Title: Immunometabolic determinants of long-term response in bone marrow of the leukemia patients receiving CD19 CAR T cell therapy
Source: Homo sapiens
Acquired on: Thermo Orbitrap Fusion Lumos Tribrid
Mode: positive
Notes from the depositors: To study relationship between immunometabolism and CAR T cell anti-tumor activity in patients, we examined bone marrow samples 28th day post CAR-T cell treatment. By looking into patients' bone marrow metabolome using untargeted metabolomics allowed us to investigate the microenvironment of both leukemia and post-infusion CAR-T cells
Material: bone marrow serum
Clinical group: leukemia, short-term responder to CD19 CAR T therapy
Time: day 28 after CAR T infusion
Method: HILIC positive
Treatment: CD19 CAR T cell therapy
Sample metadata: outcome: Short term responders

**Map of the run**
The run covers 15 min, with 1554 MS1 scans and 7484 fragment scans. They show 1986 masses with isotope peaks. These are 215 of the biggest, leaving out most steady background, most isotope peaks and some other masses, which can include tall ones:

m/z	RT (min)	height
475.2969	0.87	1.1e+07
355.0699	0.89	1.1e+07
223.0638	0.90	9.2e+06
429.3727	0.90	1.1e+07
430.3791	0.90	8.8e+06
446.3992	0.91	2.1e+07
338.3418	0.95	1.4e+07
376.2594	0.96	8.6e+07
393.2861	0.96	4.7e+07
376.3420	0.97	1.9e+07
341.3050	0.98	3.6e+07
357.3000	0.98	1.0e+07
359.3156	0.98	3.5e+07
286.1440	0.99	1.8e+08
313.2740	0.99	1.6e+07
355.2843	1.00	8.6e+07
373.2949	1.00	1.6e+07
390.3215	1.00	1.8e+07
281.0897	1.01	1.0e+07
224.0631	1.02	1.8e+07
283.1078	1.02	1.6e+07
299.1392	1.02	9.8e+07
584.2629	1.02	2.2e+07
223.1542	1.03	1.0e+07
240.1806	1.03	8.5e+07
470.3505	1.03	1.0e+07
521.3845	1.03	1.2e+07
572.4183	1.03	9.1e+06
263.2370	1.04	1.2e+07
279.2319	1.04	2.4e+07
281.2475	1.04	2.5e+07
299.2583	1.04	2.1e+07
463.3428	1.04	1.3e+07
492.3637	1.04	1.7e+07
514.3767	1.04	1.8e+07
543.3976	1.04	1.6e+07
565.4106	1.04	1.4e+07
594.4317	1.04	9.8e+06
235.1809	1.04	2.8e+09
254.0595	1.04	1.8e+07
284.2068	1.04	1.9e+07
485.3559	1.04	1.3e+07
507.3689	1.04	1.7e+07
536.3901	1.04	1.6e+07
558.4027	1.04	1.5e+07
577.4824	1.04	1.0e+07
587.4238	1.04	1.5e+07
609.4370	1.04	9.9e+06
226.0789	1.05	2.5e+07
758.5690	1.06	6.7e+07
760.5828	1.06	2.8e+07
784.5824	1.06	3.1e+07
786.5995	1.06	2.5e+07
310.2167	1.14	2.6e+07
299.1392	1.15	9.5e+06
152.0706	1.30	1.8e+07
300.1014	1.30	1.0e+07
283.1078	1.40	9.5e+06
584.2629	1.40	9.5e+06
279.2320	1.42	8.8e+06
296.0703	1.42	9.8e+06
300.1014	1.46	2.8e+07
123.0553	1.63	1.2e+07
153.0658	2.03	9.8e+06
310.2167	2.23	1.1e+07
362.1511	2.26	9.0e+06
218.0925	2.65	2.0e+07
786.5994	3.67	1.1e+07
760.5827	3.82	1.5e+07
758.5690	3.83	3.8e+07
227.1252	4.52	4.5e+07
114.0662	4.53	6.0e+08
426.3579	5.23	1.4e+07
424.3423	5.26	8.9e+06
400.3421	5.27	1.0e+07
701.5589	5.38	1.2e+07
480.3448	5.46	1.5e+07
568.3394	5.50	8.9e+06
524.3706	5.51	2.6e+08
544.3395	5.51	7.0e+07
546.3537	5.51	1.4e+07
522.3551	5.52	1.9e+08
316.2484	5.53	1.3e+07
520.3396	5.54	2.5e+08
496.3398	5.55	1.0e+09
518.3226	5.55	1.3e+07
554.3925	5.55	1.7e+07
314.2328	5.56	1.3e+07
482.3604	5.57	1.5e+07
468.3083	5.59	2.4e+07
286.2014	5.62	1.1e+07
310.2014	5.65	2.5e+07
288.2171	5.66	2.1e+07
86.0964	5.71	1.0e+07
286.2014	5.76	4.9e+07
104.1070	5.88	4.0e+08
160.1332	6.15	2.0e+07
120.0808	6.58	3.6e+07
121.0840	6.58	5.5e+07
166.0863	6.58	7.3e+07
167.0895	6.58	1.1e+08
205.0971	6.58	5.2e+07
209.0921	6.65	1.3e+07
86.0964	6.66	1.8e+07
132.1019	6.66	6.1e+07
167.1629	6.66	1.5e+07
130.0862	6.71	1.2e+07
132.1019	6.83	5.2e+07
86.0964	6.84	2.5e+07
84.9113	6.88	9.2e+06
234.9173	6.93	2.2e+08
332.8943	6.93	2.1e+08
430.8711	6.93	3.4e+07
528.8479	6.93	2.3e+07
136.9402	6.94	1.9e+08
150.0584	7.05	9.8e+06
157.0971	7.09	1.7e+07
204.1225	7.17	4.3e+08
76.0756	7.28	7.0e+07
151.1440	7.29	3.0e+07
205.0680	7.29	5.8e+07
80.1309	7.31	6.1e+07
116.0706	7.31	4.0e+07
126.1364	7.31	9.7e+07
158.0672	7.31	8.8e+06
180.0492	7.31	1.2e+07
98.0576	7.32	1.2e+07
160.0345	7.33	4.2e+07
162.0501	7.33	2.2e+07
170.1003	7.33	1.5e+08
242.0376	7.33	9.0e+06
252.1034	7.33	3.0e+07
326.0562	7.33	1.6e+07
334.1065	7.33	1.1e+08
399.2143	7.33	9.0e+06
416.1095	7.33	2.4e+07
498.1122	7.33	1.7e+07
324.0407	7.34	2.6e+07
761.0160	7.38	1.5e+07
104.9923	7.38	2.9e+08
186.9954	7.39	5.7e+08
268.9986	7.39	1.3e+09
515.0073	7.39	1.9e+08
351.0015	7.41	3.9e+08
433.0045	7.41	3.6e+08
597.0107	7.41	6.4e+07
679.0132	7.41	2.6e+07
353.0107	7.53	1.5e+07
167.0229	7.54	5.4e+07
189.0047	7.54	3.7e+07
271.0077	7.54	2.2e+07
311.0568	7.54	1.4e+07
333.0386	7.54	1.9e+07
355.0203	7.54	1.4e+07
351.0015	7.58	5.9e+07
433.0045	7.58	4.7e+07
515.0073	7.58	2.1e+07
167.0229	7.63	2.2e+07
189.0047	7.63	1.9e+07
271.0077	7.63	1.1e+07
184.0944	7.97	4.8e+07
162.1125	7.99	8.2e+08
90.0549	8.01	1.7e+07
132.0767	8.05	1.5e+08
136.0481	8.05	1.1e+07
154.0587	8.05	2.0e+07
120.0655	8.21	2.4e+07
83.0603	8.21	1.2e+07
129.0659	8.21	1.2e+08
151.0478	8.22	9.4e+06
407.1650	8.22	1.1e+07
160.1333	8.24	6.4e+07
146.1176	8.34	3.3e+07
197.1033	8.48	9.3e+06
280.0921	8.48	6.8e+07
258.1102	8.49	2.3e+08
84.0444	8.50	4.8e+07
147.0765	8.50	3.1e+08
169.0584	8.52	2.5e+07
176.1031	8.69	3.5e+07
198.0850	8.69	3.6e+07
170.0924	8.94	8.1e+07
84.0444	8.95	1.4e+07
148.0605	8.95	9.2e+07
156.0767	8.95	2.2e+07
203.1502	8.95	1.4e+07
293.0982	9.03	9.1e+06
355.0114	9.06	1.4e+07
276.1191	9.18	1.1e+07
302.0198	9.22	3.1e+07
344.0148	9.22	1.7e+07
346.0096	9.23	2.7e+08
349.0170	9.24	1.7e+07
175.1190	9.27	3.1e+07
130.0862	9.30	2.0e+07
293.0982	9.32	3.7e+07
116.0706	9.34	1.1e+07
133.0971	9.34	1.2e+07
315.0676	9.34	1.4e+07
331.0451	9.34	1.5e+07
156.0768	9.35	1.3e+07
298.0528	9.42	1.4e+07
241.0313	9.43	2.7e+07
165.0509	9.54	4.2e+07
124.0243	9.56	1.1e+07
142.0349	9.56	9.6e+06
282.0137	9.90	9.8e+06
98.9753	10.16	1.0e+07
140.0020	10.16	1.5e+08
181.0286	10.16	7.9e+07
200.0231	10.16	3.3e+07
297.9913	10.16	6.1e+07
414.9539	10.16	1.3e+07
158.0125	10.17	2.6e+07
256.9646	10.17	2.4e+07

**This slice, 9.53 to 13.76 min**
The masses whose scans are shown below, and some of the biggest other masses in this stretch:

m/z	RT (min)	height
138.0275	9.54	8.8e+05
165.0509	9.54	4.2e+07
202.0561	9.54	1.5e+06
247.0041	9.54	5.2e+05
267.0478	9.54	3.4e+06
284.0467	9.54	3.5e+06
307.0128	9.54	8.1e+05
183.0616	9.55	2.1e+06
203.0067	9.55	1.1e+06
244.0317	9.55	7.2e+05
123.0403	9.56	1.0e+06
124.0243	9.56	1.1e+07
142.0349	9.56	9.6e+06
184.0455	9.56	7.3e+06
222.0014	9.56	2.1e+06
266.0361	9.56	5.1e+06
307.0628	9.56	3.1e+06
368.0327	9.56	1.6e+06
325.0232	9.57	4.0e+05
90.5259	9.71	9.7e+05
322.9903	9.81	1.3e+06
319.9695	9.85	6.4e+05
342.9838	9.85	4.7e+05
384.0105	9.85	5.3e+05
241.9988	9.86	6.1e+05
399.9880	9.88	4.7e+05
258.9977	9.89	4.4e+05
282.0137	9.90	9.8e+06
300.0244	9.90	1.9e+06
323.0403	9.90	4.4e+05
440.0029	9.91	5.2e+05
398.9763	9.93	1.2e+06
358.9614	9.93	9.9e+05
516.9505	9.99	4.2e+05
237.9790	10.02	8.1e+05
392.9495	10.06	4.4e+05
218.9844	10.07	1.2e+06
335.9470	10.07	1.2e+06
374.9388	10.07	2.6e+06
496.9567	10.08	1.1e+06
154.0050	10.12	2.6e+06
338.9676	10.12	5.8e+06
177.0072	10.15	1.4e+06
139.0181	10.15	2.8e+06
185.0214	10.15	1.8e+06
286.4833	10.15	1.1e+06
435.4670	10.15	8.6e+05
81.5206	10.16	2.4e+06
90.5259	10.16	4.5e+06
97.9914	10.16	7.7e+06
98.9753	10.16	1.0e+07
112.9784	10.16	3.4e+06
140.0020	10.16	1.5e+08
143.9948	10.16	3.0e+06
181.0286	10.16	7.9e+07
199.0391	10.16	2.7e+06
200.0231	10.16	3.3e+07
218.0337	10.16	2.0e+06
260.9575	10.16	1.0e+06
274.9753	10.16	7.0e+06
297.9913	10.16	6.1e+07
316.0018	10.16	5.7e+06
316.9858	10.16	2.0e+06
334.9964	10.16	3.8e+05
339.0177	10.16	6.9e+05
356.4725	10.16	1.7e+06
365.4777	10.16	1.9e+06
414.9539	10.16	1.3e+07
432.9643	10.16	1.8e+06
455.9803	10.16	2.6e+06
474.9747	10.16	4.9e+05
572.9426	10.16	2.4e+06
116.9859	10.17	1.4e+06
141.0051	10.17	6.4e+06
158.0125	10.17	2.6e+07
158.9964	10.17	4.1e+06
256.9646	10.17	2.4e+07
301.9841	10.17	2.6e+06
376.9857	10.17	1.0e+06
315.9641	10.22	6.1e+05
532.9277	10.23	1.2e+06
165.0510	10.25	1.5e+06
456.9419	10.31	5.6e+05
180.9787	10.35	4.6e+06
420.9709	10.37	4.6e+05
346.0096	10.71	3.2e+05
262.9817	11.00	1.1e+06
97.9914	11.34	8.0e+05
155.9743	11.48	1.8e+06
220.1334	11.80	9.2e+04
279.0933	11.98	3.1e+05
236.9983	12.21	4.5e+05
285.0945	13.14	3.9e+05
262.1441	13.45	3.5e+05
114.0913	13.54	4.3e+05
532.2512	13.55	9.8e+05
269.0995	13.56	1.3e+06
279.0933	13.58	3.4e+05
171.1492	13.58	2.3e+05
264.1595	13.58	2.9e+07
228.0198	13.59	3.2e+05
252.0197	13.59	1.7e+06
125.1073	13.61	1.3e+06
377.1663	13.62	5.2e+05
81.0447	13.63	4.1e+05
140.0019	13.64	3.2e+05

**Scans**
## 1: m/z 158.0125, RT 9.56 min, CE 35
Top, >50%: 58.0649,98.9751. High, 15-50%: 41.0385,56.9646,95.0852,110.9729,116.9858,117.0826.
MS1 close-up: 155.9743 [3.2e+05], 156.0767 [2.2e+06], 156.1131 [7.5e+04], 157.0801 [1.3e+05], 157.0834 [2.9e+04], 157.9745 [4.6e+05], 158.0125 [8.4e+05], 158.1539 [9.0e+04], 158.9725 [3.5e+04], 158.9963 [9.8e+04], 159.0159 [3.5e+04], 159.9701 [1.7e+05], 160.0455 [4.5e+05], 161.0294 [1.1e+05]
Reads as inorganic or metal-containing ion.

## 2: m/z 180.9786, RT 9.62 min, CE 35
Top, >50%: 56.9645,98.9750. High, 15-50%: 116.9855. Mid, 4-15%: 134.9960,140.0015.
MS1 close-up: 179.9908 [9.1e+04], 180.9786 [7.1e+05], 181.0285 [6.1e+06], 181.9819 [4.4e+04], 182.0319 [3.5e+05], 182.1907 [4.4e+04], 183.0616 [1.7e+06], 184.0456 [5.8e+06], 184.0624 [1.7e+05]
Reads as inorganic or metal-containing ion. The spectrum may be mixed.

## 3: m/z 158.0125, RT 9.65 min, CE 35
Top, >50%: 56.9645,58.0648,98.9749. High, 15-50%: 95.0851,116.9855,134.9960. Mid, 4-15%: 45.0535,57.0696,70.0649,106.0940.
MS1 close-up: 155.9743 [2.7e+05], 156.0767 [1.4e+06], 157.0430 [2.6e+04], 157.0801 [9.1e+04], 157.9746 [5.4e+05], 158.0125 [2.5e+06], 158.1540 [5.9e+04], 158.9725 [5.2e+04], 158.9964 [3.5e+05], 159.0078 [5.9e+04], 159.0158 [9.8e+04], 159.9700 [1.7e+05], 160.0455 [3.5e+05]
Reads as inorganic or metal-containing ion.

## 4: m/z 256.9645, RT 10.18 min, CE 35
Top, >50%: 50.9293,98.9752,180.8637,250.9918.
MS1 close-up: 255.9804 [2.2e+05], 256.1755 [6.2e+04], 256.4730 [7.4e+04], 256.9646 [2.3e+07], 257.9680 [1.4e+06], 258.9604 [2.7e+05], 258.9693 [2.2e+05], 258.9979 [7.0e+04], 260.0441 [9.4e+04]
Reads as inorganic or metal-containing ion.

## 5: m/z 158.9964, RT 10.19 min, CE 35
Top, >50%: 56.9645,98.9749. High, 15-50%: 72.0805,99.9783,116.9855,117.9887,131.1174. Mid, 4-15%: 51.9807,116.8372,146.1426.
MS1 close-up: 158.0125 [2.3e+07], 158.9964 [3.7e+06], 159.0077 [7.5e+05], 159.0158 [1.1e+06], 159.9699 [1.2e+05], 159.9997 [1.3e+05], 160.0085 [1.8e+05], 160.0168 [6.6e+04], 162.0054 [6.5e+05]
Reads as inorganic or metal-containing ion.

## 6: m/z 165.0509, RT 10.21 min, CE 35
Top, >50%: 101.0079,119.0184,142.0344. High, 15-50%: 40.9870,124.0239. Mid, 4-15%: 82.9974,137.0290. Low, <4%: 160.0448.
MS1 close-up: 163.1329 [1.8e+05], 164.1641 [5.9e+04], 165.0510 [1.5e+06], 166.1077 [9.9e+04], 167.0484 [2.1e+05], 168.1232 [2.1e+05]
Probably not a sample metabolite as such: magnesium adduct ion, MgC6H9N2O2+.

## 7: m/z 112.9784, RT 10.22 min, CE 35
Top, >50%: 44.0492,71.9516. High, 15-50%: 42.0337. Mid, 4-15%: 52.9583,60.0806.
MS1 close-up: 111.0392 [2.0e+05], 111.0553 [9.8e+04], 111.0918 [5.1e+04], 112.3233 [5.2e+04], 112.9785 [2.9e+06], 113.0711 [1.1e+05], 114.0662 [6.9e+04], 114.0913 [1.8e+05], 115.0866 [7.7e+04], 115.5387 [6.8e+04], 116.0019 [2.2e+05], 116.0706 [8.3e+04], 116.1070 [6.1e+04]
No confident formula. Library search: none.

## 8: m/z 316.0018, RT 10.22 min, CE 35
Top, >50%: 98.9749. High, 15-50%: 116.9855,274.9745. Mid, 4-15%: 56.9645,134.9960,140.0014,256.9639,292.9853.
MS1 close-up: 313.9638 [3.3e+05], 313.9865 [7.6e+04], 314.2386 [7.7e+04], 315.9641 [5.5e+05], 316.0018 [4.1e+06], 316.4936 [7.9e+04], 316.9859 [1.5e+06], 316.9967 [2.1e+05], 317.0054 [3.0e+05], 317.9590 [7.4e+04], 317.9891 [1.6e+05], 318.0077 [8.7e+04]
Reads as inorganic or metal-containing ion.

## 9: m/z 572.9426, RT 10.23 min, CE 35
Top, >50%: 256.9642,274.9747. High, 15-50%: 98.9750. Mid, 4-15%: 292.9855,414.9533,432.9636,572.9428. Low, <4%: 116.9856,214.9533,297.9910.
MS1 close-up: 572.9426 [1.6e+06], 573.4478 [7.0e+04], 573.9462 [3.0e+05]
Reads as inorganic or metal-containing ion.

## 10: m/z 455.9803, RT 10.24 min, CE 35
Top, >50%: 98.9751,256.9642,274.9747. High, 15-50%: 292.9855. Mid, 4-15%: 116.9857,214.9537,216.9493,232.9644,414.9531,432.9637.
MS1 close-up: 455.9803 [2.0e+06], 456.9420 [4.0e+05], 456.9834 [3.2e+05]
Reads as inorganic or metal-containing ion.

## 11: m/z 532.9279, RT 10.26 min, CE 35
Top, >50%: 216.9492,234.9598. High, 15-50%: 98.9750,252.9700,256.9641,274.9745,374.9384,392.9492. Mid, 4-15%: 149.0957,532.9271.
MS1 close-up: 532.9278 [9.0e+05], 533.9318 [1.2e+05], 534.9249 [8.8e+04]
Reads as inorganic or metal-containing ion.

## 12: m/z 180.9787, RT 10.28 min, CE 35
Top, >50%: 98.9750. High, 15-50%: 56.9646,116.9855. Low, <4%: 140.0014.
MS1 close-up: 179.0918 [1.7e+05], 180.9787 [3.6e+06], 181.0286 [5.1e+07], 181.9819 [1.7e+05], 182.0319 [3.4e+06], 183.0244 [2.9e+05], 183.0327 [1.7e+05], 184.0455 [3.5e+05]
Reads as inorganic or metal-containing ion. The spectrum may be mixed.

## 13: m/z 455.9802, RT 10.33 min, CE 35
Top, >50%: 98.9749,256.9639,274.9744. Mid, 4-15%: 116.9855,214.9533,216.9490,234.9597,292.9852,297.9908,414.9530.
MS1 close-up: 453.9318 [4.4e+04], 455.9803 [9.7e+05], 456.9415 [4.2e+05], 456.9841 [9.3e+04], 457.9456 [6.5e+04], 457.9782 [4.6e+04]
Reads as inorganic or metal-containing ion.

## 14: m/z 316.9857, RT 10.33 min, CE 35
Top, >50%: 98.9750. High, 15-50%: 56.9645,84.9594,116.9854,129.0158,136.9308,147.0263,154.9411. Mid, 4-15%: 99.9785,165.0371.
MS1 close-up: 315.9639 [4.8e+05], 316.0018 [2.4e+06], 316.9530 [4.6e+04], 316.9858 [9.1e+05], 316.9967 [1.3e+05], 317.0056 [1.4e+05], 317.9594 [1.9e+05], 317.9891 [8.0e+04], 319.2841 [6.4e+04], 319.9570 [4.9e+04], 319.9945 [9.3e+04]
Reads as inorganic or metal-containing ion.

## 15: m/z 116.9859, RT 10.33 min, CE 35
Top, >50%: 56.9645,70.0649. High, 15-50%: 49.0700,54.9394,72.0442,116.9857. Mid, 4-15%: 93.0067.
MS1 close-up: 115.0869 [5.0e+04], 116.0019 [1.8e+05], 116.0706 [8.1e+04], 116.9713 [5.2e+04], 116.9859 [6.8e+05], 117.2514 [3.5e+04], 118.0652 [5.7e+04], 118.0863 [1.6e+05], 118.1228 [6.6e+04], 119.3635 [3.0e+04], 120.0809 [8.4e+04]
Losses from the precursor: C2H4O2 to 56.9645. No confident formula. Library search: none.

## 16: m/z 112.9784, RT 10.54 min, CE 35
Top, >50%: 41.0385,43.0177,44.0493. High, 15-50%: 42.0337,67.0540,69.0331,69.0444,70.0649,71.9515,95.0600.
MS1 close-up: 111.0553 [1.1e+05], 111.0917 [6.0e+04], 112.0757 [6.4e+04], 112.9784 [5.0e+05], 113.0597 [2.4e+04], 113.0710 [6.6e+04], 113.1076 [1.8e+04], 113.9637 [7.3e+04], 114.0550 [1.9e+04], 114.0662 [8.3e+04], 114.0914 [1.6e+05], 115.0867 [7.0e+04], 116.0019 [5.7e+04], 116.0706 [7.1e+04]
No confident formula. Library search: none.

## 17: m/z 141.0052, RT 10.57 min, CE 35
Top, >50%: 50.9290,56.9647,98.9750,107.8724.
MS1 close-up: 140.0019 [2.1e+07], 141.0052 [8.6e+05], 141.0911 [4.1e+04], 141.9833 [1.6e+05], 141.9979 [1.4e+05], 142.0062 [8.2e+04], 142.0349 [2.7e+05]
Reads as inorganic or metal-containing ion.

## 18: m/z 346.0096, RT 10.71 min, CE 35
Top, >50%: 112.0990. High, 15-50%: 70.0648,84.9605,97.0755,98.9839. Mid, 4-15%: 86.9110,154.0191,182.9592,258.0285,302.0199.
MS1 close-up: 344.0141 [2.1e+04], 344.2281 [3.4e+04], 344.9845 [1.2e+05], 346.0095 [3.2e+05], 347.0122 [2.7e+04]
By mass alone: 97.0755 C5H9N2+, 70.0648 C4H8N+. No confident formula. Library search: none.

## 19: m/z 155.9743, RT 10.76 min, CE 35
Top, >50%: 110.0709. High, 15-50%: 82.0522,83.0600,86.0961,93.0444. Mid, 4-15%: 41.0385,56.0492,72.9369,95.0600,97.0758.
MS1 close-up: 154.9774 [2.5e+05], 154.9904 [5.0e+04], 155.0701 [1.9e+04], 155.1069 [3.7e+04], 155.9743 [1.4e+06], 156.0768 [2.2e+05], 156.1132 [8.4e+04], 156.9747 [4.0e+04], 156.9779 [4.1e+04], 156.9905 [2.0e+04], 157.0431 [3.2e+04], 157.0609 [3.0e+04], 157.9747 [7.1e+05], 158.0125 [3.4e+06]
No confident formula. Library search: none.

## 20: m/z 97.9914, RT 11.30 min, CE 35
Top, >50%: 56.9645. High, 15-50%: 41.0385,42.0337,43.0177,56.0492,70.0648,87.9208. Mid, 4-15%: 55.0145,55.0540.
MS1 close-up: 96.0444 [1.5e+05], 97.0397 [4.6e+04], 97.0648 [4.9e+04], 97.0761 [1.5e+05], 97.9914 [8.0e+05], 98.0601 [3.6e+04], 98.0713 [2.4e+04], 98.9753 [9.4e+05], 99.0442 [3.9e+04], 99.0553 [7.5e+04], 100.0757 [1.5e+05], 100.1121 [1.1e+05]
No confident formula. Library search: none.

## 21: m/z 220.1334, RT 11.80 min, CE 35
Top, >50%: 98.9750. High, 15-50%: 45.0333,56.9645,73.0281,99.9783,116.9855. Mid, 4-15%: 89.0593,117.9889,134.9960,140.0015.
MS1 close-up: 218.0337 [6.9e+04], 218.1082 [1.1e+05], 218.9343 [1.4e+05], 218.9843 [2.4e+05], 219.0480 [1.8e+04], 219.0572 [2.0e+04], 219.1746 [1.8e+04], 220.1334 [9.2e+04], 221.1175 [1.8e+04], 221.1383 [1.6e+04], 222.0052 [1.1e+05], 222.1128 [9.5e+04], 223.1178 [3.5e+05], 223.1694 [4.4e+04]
By mass alone: 89.0593 C4H9O2+, 73.0281 C3H5O2+, 45.0333 C2H5O+. No confident formula. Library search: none.

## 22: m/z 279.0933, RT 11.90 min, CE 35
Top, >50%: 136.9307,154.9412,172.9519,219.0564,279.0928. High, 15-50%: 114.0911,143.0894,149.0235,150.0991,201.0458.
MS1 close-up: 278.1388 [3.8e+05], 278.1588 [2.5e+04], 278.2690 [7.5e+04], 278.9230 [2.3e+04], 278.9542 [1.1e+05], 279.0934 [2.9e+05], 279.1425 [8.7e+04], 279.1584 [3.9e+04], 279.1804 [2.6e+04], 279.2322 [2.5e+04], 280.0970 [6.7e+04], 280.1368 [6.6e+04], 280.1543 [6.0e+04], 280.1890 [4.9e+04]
Losses from the precursor: C6H6 to 201.0458. By mass alone: 114.0911 C6H12NO+. No confident formula. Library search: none. The spectrum may be mixed.

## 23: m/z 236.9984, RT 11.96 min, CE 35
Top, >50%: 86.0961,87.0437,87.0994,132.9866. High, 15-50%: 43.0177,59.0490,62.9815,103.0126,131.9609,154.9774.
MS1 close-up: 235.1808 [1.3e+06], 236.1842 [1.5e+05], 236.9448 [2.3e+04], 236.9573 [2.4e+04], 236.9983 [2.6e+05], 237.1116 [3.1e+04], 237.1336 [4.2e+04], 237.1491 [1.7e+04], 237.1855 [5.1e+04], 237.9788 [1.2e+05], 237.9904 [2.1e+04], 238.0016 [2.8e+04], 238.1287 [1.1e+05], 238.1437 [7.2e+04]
No confident formula. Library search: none.

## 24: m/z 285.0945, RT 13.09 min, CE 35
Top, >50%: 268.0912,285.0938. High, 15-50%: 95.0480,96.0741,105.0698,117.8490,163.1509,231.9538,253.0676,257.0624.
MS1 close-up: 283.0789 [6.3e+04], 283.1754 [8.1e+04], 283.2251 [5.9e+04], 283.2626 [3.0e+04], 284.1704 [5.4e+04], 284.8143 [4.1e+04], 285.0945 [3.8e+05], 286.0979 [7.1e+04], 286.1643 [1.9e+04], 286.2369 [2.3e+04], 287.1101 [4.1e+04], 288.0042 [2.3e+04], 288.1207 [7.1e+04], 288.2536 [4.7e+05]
Losses from the precursor: C2H4 to 257.0624, CH4O to 253.0676. By mass alone: 105.0698 C8H9+. No confident formula. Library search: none.

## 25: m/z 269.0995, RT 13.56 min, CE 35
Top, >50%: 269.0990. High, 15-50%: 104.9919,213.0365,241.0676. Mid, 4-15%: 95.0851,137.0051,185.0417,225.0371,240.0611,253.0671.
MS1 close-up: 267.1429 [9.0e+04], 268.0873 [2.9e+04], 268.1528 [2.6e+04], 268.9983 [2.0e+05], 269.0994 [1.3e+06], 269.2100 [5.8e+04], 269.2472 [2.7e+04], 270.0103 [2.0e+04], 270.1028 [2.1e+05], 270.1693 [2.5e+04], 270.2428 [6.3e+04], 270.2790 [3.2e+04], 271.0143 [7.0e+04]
Ion formula C17H17OS+; adduct and structure open. Class: Benzothiophenes.
Peak assignments:
- 95.0851 C7H11+
- 137.0051 C7H5OS+
- 185.0417 C12H9S+
- 213.0365 C13H9OS+
- 241.0676 C15H13OS+
- 253.0671 C16H13OS+
- 269.0990 precursor

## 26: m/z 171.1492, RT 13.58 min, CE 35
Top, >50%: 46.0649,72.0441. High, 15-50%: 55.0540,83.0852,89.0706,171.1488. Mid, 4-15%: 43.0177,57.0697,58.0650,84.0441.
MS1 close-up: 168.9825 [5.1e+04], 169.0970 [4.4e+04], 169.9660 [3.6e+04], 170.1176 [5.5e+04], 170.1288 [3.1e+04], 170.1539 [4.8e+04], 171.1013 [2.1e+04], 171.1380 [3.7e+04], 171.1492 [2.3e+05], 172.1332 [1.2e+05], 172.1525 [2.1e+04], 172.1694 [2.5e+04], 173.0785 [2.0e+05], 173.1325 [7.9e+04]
[M+H]+ of C9H18N2O; best candidate, uncertain: 3-Cyclohexyl-1,1-dimethylurea, CN(C)C(=O)NC1CCCCC1. Class: Organic carbonic acids and derivatives.
Chance of each structure for C9H18N2O [M+H]+:
- 3-Cyclohexyl-1,1-dimethylurea, CN(C)C(=O)NC1CCCCC1: 69%
- other: 31%
Peak assignments:
- 43.0177 C2H3O+
- 46.0649 C2H8N+
- 55.0540 C4H7+
- 57.0697 C4H9+
- 58.0650 C3H8N+
- 72.0441 C3H6NO+
- 83.0852 C6H11+
- 84.0441 C4H6NO+
- 89.0706 C3H9N2O+
- 171.1488 precursor

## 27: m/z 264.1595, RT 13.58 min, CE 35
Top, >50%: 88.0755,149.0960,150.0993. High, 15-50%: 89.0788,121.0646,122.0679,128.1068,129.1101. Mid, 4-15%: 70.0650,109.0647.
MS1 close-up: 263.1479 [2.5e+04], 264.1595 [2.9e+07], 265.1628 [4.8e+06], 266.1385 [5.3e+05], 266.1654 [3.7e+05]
Ion C15H22NO3+, likely [M+H]+ of C15H21NO3; structure open.
Chance of each structure for C15H21NO3 [M+H]+:
- 1-(4-methoxyphenyl)-2-methyl-2-morpholin-4-ylpropan-1-one, COc1ccc(C(=O)C(C)(C)N2CCOCC2)cc1: 27%
- 1-(3-methoxyphenyl)-2-methyl-2-morpholin-4-ylpropan-1-one, COc1cccc(C(=O)C(C)(C)N2CCOCC2)c1: 5%
- 2-(4-methoxyphenyl)-2-methyl-1-morpholin-4-ylpropan-1-one, COc1ccc(C(C)(C)C(=O)N2CCOCC2)cc1: 4%
- other: 64%
Peak assignments:
- 70.0650 C4H8N+
- 88.0755 C4H10NO+
- 109.0647 C7H9O+
- 121.0646 C8H9O+
- 128.1068 C7H14NO+
- 149.0960 C10H13O+

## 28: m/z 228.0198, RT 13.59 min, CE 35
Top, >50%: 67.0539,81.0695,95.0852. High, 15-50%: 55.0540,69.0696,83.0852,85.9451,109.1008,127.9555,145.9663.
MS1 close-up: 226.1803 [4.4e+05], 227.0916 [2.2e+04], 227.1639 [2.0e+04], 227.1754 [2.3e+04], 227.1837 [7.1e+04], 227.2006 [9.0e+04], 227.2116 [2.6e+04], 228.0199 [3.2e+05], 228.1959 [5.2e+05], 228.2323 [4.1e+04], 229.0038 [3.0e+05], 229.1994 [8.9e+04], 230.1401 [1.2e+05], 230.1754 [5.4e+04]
No confident formula. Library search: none. The spectrum may be mixed.

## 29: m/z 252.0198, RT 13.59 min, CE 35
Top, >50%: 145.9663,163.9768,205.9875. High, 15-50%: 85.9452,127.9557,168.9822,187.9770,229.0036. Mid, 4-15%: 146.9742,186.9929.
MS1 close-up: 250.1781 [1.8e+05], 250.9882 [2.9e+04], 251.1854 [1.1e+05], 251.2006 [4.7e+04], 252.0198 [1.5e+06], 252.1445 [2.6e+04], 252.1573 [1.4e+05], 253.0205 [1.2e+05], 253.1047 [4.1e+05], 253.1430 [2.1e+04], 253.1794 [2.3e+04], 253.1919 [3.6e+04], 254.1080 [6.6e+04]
Reads as inorganic or metal-containing ion.

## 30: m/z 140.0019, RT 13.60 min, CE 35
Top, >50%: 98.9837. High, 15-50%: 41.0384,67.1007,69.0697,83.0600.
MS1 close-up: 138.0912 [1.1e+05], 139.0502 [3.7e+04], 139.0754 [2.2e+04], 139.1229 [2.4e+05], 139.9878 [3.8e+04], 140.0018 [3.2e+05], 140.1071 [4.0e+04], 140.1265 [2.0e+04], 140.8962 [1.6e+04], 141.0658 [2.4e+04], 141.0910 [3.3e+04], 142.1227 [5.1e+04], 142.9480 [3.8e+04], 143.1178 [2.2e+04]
No confident formula. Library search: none.

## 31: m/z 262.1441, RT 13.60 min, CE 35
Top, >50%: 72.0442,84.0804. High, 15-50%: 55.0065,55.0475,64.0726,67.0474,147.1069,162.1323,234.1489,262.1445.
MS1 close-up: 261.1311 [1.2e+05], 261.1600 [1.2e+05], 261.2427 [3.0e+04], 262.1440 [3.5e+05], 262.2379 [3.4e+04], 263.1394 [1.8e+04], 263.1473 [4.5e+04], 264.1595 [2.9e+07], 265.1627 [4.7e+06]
Best ion formula, uncertain: C15H20NO3+. This scan alone may not settle the call.

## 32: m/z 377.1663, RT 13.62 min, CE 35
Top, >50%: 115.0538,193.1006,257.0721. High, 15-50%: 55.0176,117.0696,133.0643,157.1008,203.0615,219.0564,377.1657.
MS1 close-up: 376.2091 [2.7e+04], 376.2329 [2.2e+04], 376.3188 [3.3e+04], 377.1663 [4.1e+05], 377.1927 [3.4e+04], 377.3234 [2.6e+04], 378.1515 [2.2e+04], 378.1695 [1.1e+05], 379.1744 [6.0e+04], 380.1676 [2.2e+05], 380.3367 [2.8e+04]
Best ion formula, uncertain: C24H26O2P+.

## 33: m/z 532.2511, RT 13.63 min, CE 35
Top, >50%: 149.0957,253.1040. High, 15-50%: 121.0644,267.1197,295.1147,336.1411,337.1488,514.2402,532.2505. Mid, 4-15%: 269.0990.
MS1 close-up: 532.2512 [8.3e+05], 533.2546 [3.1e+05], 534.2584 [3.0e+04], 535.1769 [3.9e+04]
Formula candidates: C26H39NNaO9+, score 0.56. Top candidate: [M+Na]+ of C26H39NO9. Under C26H39NNaO9+: fragment formulas: 514.2402 C26H37NNaO8+, 337.1488 C14H25O9+, 336.1411 C15H23NNaO6+, 295.1147 C13H20NaO6+, 269.0990 C11H18NaO6+, 267.1197 C12H20NaO5+, 253.1040 C11H18NaO5+, 149.0957 C10H13O+, 121.0644 C8H9O+. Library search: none.

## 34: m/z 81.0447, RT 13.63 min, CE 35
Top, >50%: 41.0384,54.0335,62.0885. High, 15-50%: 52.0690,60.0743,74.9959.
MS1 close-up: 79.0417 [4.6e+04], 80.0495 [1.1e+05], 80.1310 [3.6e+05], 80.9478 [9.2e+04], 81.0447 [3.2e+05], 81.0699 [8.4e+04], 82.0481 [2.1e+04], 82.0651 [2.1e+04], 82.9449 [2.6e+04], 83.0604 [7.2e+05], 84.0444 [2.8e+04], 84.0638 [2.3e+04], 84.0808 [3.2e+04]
Ion formula C4H5N2+; adduct and structure open. This scan alone may not settle the call.

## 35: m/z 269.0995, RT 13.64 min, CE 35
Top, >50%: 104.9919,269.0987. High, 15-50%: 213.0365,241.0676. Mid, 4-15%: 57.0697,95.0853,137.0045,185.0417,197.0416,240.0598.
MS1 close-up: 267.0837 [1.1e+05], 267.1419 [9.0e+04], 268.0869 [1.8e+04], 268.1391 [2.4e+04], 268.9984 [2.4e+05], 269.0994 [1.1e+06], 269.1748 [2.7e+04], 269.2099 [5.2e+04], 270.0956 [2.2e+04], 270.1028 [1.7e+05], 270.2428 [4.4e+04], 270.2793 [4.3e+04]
Ion formula C17H17OS+; adduct and structure open. Class: Benzothiophenes.
Peak assignments:
- 57.0697 C4H9+
- 95.0853 C7H11+
- 137.0045 C7H5OS+
- 185.0417 C12H9S+
- 197.0416 C13H9S+
- 213.0365 C13H9OS+
- 240.0598 C15H12OS+•
- 241.0676 C15H13OS+
- 269.0987 precursor

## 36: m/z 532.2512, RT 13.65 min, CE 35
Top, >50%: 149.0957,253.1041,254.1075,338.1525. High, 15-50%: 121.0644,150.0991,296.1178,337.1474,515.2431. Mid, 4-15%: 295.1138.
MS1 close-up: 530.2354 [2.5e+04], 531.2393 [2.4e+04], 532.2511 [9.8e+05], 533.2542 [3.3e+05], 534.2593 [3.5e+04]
By mass alone: 149.0957 C10H13O+, 121.0644 C8H9O+. No confident formula. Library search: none.

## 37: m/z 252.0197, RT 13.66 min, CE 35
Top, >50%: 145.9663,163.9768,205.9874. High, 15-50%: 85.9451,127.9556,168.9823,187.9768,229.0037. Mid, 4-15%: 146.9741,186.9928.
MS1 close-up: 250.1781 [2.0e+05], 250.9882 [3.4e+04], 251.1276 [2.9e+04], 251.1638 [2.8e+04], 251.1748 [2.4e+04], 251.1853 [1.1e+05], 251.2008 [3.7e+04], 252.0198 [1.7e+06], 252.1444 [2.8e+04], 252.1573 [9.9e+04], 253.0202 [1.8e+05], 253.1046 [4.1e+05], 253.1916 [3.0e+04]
Reads as inorganic or metal-containing ion.

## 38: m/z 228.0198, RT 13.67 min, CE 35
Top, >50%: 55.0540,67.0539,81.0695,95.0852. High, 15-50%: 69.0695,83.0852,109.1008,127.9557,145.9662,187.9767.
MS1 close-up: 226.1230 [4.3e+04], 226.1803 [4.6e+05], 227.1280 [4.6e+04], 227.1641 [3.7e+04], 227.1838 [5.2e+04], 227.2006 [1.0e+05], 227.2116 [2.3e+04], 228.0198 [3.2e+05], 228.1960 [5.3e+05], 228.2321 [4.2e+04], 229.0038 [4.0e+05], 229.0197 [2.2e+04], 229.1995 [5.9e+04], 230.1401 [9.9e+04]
No confident formula. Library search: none. The spectrum may be mixed.

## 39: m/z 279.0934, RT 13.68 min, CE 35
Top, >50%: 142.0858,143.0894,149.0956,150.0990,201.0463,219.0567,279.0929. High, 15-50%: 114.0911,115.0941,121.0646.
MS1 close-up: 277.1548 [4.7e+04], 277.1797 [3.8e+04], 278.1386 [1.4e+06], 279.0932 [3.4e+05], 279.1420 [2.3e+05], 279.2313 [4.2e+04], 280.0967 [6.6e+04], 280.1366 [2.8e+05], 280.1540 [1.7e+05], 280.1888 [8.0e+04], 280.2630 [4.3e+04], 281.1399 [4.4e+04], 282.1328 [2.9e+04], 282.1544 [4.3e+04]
Ion formula C18H16OP+; adduct and structure open. Some main peaks are unassigned, so the spectrum may be mixed.

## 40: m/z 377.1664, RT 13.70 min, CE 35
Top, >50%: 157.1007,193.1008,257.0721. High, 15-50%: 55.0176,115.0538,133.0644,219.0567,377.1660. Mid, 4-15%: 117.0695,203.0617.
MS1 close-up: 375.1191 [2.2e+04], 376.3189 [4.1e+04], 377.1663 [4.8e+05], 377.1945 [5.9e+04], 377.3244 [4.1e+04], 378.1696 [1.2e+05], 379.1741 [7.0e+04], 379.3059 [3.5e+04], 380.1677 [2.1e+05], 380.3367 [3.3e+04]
Best ion formula, uncertain: C24H26O2P+.

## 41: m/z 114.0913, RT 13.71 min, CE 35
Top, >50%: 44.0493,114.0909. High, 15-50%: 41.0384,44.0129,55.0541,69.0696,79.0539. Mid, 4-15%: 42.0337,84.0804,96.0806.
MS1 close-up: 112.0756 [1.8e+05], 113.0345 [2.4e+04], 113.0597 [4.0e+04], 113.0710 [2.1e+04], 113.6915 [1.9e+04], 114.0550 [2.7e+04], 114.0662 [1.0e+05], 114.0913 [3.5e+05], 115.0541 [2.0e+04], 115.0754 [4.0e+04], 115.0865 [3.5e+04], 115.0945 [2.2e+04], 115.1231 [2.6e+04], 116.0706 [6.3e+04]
Ion formula C6H12NO+; adduct and structure open. Class: Lactams.
Peak assignments:
- 41.0384 C3H5+
- 42.0337 C2H4N+
- 44.0129 CH2NO+
- 44.0493 C2H6N+
- 55.0541 C4H7+
- 69.0696 C5H9+
- 79.0539 C6H7+
- 84.0804 C5H10N+
- 96.0806 C6H10N+
- 114.0909 precursor

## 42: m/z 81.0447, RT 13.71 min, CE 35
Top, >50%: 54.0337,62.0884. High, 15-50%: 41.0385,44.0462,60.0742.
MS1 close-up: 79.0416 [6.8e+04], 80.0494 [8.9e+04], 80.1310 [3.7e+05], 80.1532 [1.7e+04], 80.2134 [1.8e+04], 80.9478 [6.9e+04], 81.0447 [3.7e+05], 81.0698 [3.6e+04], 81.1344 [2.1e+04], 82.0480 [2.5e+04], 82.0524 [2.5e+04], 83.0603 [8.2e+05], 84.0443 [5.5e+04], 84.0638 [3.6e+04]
Ion C4H5N2+, likely [M+H]+ of C4H4N2; structure open. Some main peaks are unassigned, so the spectrum may be mixed.

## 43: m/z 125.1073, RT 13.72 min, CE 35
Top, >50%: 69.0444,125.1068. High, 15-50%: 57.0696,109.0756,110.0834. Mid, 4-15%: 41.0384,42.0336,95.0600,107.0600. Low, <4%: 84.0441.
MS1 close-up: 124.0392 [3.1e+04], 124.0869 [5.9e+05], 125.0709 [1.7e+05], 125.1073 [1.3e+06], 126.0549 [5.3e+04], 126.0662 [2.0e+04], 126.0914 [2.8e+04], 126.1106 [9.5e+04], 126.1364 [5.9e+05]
Ion formula C7H13N2+; adduct and structure open.
Peak assignments:
- 41.0384 C3H5+
- 42.0336 C2H4N+
- 57.0696 C4H9+
- 69.0444 C3H5N2+
- 95.0600 C5H7N2+
- 109.0756 C6H9N2+
- 125.1068 precursor

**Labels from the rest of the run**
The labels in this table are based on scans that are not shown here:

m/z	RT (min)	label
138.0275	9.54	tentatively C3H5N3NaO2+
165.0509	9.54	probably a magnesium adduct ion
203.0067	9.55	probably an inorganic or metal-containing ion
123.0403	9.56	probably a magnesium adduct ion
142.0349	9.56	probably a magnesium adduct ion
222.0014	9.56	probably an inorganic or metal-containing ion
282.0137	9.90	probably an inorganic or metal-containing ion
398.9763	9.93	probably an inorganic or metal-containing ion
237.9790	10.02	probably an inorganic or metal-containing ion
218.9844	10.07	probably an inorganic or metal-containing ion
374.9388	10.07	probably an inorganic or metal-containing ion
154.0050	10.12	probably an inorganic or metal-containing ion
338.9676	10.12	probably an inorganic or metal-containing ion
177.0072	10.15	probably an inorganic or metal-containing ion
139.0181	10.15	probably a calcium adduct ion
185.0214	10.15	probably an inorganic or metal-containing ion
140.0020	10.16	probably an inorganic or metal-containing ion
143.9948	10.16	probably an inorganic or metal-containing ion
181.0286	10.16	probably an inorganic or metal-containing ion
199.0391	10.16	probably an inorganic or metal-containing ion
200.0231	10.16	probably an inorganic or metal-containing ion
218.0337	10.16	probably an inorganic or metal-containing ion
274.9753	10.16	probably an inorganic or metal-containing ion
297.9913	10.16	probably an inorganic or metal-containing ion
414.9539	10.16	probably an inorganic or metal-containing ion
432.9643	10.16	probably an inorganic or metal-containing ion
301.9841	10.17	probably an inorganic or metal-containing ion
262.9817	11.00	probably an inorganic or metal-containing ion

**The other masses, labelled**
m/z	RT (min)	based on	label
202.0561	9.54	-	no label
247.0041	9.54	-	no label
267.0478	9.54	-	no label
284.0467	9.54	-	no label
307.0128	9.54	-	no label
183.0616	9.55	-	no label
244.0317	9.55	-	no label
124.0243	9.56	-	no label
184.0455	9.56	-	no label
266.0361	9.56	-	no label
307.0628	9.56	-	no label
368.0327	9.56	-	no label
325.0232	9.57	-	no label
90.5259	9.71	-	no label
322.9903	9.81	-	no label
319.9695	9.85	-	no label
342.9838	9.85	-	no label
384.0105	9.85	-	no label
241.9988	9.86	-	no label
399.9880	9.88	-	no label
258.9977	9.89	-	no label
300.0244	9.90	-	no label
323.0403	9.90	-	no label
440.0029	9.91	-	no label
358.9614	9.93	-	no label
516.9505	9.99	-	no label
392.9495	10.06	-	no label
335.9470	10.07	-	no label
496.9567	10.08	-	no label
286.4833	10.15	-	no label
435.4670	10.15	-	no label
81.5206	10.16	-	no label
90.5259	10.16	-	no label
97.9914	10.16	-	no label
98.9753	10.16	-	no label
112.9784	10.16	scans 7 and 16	no label
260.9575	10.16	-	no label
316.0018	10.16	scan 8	probably an inorganic or metal-containing ion
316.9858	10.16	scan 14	probably an inorganic or metal-containing ion
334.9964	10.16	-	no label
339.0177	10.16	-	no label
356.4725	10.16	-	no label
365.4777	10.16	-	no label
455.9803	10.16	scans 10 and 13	probably an inorganic or metal-containing ion
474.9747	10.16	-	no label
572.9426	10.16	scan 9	probably an inorganic or metal-containing ion
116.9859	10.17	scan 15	no label
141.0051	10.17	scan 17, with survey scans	probably an isotope peak of 140.0020
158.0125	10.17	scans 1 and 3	probably an inorganic or metal-containing ion
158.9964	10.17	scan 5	probably an inorganic or metal-containing ion
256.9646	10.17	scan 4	probably an inorganic or metal-containing ion
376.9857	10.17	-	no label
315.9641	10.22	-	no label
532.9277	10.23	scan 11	probably an inorganic or metal-containing ion
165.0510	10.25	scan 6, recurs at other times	probably a magnesium adduct ion (perhaps background, or a peak's tail)
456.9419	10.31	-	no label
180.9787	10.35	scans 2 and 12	probably an inorganic or metal-containing ion
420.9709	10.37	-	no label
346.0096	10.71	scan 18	no label
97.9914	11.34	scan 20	no label
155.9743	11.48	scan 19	no label
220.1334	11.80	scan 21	no label
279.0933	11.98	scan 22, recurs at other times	no label (perhaps background, or a peak's tail)
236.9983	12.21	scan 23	no label
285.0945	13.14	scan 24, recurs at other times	no label (perhaps background, or a peak's tail)
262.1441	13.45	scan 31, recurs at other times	tentatively C15H20NO3+ (perhaps background, or a peak's tail)
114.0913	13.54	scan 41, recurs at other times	C6H12NO+ (perhaps background, or a peak's tail)
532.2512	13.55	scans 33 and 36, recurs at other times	no label (perhaps background, or a peak's tail)
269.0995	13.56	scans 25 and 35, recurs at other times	C17H17OS+ (perhaps background, or a peak's tail)
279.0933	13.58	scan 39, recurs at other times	probably C18H16OP+ (the spectrum may be mixed) (perhaps background, or a peak's tail)
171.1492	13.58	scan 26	tentatively 3-Cyclohexyl-1,1-dimethylurea, C9H18N2O [M+H]+
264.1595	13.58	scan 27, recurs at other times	probably C15H21NO3 [M+H]+ (perhaps background, or a peak's tail)
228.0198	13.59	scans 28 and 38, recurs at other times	no label (perhaps background, or a peak's tail)
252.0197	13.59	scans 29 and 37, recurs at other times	probably an inorganic or metal-containing ion (perhaps background, or a peak's tail)
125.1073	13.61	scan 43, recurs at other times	C7H13N2+ (perhaps background, or a peak's tail)
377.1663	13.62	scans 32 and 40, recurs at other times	tentatively C24H26O2P+ (perhaps background, or a peak's tail)
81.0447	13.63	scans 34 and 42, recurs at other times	probably C4H4N2 [M+H]+ (the spectrum may be mixed) (perhaps background, or a peak's tail)
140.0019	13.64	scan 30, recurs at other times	no label (perhaps background, or a peak's tail)